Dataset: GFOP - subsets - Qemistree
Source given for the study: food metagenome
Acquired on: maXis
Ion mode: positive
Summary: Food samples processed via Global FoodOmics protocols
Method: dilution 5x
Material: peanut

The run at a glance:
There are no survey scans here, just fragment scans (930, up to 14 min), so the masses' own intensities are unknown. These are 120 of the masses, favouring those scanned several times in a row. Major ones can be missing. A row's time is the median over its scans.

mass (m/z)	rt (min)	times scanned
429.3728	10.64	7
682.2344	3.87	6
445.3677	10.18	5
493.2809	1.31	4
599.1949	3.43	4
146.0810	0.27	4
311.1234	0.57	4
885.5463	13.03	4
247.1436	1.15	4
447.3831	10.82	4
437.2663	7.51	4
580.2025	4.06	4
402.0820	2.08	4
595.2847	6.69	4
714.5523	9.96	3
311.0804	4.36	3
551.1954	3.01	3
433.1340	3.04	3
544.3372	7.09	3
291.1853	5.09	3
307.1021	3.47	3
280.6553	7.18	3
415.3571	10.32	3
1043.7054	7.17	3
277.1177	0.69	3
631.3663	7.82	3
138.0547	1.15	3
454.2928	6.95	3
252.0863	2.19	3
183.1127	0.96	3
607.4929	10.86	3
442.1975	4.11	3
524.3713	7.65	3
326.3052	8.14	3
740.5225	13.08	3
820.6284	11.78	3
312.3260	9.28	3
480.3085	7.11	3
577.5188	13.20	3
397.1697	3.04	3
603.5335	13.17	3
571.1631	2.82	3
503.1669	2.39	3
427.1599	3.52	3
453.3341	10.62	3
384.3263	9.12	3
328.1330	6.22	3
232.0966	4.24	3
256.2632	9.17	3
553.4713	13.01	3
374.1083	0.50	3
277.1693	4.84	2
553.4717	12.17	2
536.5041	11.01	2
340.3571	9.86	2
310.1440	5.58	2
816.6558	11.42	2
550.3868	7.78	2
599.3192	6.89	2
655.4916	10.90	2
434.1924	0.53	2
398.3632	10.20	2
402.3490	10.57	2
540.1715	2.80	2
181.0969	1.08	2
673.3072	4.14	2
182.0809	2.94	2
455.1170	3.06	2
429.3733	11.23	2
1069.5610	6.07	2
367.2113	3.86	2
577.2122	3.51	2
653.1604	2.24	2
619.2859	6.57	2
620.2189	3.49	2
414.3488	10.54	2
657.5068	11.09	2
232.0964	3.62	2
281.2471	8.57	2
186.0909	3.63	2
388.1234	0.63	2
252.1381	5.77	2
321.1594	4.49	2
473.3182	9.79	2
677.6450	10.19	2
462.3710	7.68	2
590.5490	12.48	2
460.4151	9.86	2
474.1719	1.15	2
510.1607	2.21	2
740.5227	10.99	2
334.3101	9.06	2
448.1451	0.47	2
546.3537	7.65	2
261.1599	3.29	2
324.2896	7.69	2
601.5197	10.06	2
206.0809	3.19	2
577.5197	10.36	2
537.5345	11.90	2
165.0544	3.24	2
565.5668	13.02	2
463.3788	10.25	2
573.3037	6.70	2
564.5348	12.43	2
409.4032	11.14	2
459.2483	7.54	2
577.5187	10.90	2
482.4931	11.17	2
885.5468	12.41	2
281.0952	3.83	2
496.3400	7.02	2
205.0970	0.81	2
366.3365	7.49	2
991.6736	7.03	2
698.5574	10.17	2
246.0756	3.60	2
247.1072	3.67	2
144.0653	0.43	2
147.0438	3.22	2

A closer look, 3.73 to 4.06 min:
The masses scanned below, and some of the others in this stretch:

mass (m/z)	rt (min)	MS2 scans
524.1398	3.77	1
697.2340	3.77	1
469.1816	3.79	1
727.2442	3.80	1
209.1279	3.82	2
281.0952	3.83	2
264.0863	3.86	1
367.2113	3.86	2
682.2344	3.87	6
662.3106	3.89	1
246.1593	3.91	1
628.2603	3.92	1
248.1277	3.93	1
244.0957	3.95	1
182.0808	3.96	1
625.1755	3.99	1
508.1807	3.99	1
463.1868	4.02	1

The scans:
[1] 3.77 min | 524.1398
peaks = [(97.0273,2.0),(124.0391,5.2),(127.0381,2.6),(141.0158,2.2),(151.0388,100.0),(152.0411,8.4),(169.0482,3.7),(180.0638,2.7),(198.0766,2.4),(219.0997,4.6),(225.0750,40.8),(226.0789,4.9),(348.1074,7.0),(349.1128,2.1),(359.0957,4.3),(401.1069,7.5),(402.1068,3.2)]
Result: Tentative composition C23H26NO13+. Confidence 0.89.

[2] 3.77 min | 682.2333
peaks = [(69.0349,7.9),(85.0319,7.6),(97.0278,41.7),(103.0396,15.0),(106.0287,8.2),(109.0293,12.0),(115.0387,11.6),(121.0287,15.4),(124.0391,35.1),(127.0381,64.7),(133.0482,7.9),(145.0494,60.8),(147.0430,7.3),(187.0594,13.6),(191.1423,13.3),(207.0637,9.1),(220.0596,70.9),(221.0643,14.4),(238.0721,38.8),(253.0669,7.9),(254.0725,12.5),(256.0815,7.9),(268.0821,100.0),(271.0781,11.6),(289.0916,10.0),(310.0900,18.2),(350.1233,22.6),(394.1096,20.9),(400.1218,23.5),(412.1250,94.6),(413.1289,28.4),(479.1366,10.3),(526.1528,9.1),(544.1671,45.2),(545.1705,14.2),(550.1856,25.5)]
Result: C31H40NO16+; most likely C31H39NO16 as [M+H]+. No structure assigned. A better scan would help confirm this. Confidence 0.76.

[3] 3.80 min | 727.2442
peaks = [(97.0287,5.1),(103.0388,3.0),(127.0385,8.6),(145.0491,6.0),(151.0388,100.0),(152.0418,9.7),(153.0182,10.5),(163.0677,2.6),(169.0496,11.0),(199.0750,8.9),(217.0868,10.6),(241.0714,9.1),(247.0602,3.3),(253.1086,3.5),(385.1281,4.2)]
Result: Tentative composition C33H43O18+. Confidence 0.70.

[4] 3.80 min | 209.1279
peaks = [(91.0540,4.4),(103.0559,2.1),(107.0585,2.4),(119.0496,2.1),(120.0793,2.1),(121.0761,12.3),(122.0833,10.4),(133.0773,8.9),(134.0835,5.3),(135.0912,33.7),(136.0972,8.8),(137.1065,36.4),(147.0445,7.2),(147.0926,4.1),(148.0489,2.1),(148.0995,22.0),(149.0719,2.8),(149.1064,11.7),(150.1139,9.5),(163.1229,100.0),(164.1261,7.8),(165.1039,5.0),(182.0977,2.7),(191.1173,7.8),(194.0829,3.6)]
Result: Ion formula C11H17N2O2+; adduct and structure open. Confidence 0.99.

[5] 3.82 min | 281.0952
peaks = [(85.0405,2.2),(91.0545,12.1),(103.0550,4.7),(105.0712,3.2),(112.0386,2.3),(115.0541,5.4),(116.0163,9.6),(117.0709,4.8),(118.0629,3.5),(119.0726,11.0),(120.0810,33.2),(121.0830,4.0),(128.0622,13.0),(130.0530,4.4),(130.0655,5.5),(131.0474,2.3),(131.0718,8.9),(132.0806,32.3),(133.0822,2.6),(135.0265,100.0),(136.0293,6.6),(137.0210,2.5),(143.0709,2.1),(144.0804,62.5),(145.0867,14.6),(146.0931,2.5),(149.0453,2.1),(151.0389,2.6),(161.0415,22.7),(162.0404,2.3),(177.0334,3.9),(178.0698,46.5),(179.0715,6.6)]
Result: C13H17N2O3S+; most likely C13H16N2O3S as [M+H]+. No structure assigned. Confidence 0.85. Class: Carboxylic acids and derivatives.
Candidates for C13H16N2O3S [M+H]+, with the chance of each: O=C(O)CNC(=O)C1CSC(Cc2ccccc2)N1 (in silico): 20% | something else: 80%

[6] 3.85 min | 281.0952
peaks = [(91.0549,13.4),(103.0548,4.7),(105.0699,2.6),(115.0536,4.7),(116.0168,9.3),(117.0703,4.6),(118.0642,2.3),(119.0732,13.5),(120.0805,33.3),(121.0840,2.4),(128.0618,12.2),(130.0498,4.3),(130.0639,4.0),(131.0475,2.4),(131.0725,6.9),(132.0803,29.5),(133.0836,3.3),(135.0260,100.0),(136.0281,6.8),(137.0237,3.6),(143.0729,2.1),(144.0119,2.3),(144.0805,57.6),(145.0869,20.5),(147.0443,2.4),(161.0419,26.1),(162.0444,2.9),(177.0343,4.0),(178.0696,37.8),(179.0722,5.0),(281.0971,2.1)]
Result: C13H17N2O3S+; most likely C13H16N2O3S as [M+H]+. No structure assigned. Confidence 0.85. Class: Carboxylic acids and derivatives.
Candidates for C13H16N2O3S [M+H]+, with the chance of each: O=C(O)CNC(=O)C1CSC(Cc2ccccc2)N1 (in silico): 20% | something else: 80%

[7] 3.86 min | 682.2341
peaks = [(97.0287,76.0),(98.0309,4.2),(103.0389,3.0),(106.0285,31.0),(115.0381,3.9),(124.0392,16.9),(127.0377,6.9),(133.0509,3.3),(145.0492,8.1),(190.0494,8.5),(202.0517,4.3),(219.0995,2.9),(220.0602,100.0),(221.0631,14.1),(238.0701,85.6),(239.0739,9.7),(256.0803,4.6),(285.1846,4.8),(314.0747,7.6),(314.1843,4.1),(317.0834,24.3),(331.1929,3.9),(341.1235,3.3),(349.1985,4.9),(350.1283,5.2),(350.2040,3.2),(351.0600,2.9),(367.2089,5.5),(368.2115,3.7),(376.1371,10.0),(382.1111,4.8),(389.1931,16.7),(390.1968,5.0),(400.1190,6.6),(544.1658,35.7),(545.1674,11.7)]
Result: Tentative composition C31H40NO16+. Confidence 0.76. Class: Organooxygen compounds.

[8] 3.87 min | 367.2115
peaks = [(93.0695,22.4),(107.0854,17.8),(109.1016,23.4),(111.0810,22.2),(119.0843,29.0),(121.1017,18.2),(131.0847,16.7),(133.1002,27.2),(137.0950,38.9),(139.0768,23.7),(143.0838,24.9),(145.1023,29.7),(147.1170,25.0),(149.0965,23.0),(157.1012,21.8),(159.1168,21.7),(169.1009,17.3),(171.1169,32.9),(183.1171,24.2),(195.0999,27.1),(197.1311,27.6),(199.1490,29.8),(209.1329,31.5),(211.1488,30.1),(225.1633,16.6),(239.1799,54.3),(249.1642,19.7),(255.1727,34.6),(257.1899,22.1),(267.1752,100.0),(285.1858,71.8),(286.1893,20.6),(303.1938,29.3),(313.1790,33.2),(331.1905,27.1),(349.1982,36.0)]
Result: Neutral losses: 2 H2O to 331.1905, 3 H2O to 313.1790. Tentative composition C20H31O6+. This spectrum alone may not be enough to confirm it. Confidence 0.69.

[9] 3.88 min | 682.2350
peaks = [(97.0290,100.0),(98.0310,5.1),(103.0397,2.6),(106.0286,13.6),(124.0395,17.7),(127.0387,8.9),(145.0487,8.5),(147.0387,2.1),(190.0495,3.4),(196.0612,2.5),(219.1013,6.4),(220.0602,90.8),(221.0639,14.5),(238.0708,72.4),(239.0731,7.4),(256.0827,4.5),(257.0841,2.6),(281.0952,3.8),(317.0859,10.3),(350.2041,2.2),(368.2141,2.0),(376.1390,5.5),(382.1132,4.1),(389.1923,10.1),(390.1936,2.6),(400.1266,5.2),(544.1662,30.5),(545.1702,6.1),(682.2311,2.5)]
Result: C31H40NO16+; most likely C31H39NO16 as [M+H]+. No structure assigned. Confidence 0.79.

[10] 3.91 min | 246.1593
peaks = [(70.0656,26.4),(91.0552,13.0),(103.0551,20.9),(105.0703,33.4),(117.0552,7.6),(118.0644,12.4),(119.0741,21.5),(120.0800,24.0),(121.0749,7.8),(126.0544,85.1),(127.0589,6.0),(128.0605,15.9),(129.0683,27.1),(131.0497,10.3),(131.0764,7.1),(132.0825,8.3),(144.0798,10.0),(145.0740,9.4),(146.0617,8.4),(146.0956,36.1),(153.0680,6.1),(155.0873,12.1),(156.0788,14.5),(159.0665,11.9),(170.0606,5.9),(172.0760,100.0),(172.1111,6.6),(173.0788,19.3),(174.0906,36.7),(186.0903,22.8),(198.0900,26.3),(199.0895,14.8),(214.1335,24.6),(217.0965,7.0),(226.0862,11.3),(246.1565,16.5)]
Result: Neutral losses: CH4O to 214.1335. By mass alone: 118.0644 C8H8N+, 105.0703 C8H9+, 70.0656 C4H8N+. Commonly read as 70.0656 (proline immonium), though other structures fit.

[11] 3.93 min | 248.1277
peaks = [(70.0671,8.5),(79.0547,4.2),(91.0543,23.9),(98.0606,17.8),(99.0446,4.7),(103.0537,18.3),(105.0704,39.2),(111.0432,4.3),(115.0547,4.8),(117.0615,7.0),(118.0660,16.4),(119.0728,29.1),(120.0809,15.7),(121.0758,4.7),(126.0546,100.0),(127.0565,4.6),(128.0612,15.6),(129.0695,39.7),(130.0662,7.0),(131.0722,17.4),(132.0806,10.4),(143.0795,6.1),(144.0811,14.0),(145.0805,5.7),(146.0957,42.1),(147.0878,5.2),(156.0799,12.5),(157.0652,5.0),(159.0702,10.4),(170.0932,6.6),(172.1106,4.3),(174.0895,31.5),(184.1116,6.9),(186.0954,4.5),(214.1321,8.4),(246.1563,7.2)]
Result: C14H18NO3+; most likely C14H17NO3 as [M+H]+. No structure assigned. Confidence 0.89.

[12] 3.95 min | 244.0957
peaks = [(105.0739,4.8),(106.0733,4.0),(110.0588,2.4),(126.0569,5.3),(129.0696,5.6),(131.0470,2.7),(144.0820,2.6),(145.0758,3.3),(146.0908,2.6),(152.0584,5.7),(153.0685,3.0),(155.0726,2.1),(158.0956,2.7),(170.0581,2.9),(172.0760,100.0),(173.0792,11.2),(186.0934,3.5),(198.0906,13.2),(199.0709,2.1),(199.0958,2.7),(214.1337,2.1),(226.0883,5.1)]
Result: Neutral losses: CH2O2 to 198.0906. By mass alone: 129.0696 C10H9+. Candidate ion formulas, none certain: C14H14NO3+ 0.88. The first would be C14H13NO3 as [M+H]+.

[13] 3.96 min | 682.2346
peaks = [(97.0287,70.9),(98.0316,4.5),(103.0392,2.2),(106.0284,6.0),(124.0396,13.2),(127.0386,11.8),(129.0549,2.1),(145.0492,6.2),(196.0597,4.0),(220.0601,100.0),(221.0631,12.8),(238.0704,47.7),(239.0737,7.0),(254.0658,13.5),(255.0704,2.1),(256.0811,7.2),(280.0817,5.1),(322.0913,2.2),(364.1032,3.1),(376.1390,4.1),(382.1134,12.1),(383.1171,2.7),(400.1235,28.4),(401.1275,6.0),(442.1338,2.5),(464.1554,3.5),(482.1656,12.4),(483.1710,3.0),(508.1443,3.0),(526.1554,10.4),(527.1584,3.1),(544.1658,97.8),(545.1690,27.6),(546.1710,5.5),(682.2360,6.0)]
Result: C31H40NO16+; most likely C31H39NO16 as [M+H]+. No structure assigned. Confidence 0.82.

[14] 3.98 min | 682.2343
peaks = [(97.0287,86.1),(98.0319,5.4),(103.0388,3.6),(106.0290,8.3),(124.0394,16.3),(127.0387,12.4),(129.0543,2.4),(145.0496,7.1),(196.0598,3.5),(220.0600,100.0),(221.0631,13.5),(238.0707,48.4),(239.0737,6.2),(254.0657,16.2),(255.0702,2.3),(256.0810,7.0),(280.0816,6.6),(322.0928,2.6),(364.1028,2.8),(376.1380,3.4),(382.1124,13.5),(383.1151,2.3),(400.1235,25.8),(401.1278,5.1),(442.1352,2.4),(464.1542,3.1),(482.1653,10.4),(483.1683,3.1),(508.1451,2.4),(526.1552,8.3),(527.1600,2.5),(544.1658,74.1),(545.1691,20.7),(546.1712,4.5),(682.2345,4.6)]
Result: Ion formula C31H40NO16+; adduct and structure open. Confidence 0.91.

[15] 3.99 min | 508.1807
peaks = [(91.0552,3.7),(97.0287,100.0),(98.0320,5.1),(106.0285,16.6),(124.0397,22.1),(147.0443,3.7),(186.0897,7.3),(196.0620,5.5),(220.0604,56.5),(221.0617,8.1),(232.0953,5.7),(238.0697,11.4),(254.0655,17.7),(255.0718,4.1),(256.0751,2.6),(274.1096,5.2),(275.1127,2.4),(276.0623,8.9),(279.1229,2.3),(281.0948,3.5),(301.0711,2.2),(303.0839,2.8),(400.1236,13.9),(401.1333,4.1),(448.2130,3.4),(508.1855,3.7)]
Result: By mass alone: 124.0397 C6H6NO2+, 97.0287 C5H5O2+.

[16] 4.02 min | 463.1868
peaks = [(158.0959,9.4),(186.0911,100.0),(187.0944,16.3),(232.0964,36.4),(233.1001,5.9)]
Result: By mass alone: 158.0959 C11H12N+.

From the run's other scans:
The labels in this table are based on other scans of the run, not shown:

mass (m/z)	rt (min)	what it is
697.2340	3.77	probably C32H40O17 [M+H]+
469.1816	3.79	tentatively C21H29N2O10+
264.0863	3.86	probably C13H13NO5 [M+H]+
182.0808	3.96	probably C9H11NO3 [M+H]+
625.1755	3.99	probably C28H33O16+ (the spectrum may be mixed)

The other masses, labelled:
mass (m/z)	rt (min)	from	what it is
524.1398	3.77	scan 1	tentatively C23H26NO13+
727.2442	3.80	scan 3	tentatively C33H43O18+
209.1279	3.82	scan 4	C11H17N2O2+
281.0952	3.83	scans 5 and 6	probably C13H16N2O3S [M+H]+
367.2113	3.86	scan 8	tentatively C20H31O6+
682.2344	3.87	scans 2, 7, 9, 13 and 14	probably C31H39NO16 [M+H]+
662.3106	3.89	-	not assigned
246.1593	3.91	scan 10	not assigned
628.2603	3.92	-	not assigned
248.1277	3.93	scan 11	probably C14H17NO3 [M+H]+
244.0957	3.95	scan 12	not assigned
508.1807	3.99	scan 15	not assigned
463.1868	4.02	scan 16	not assigned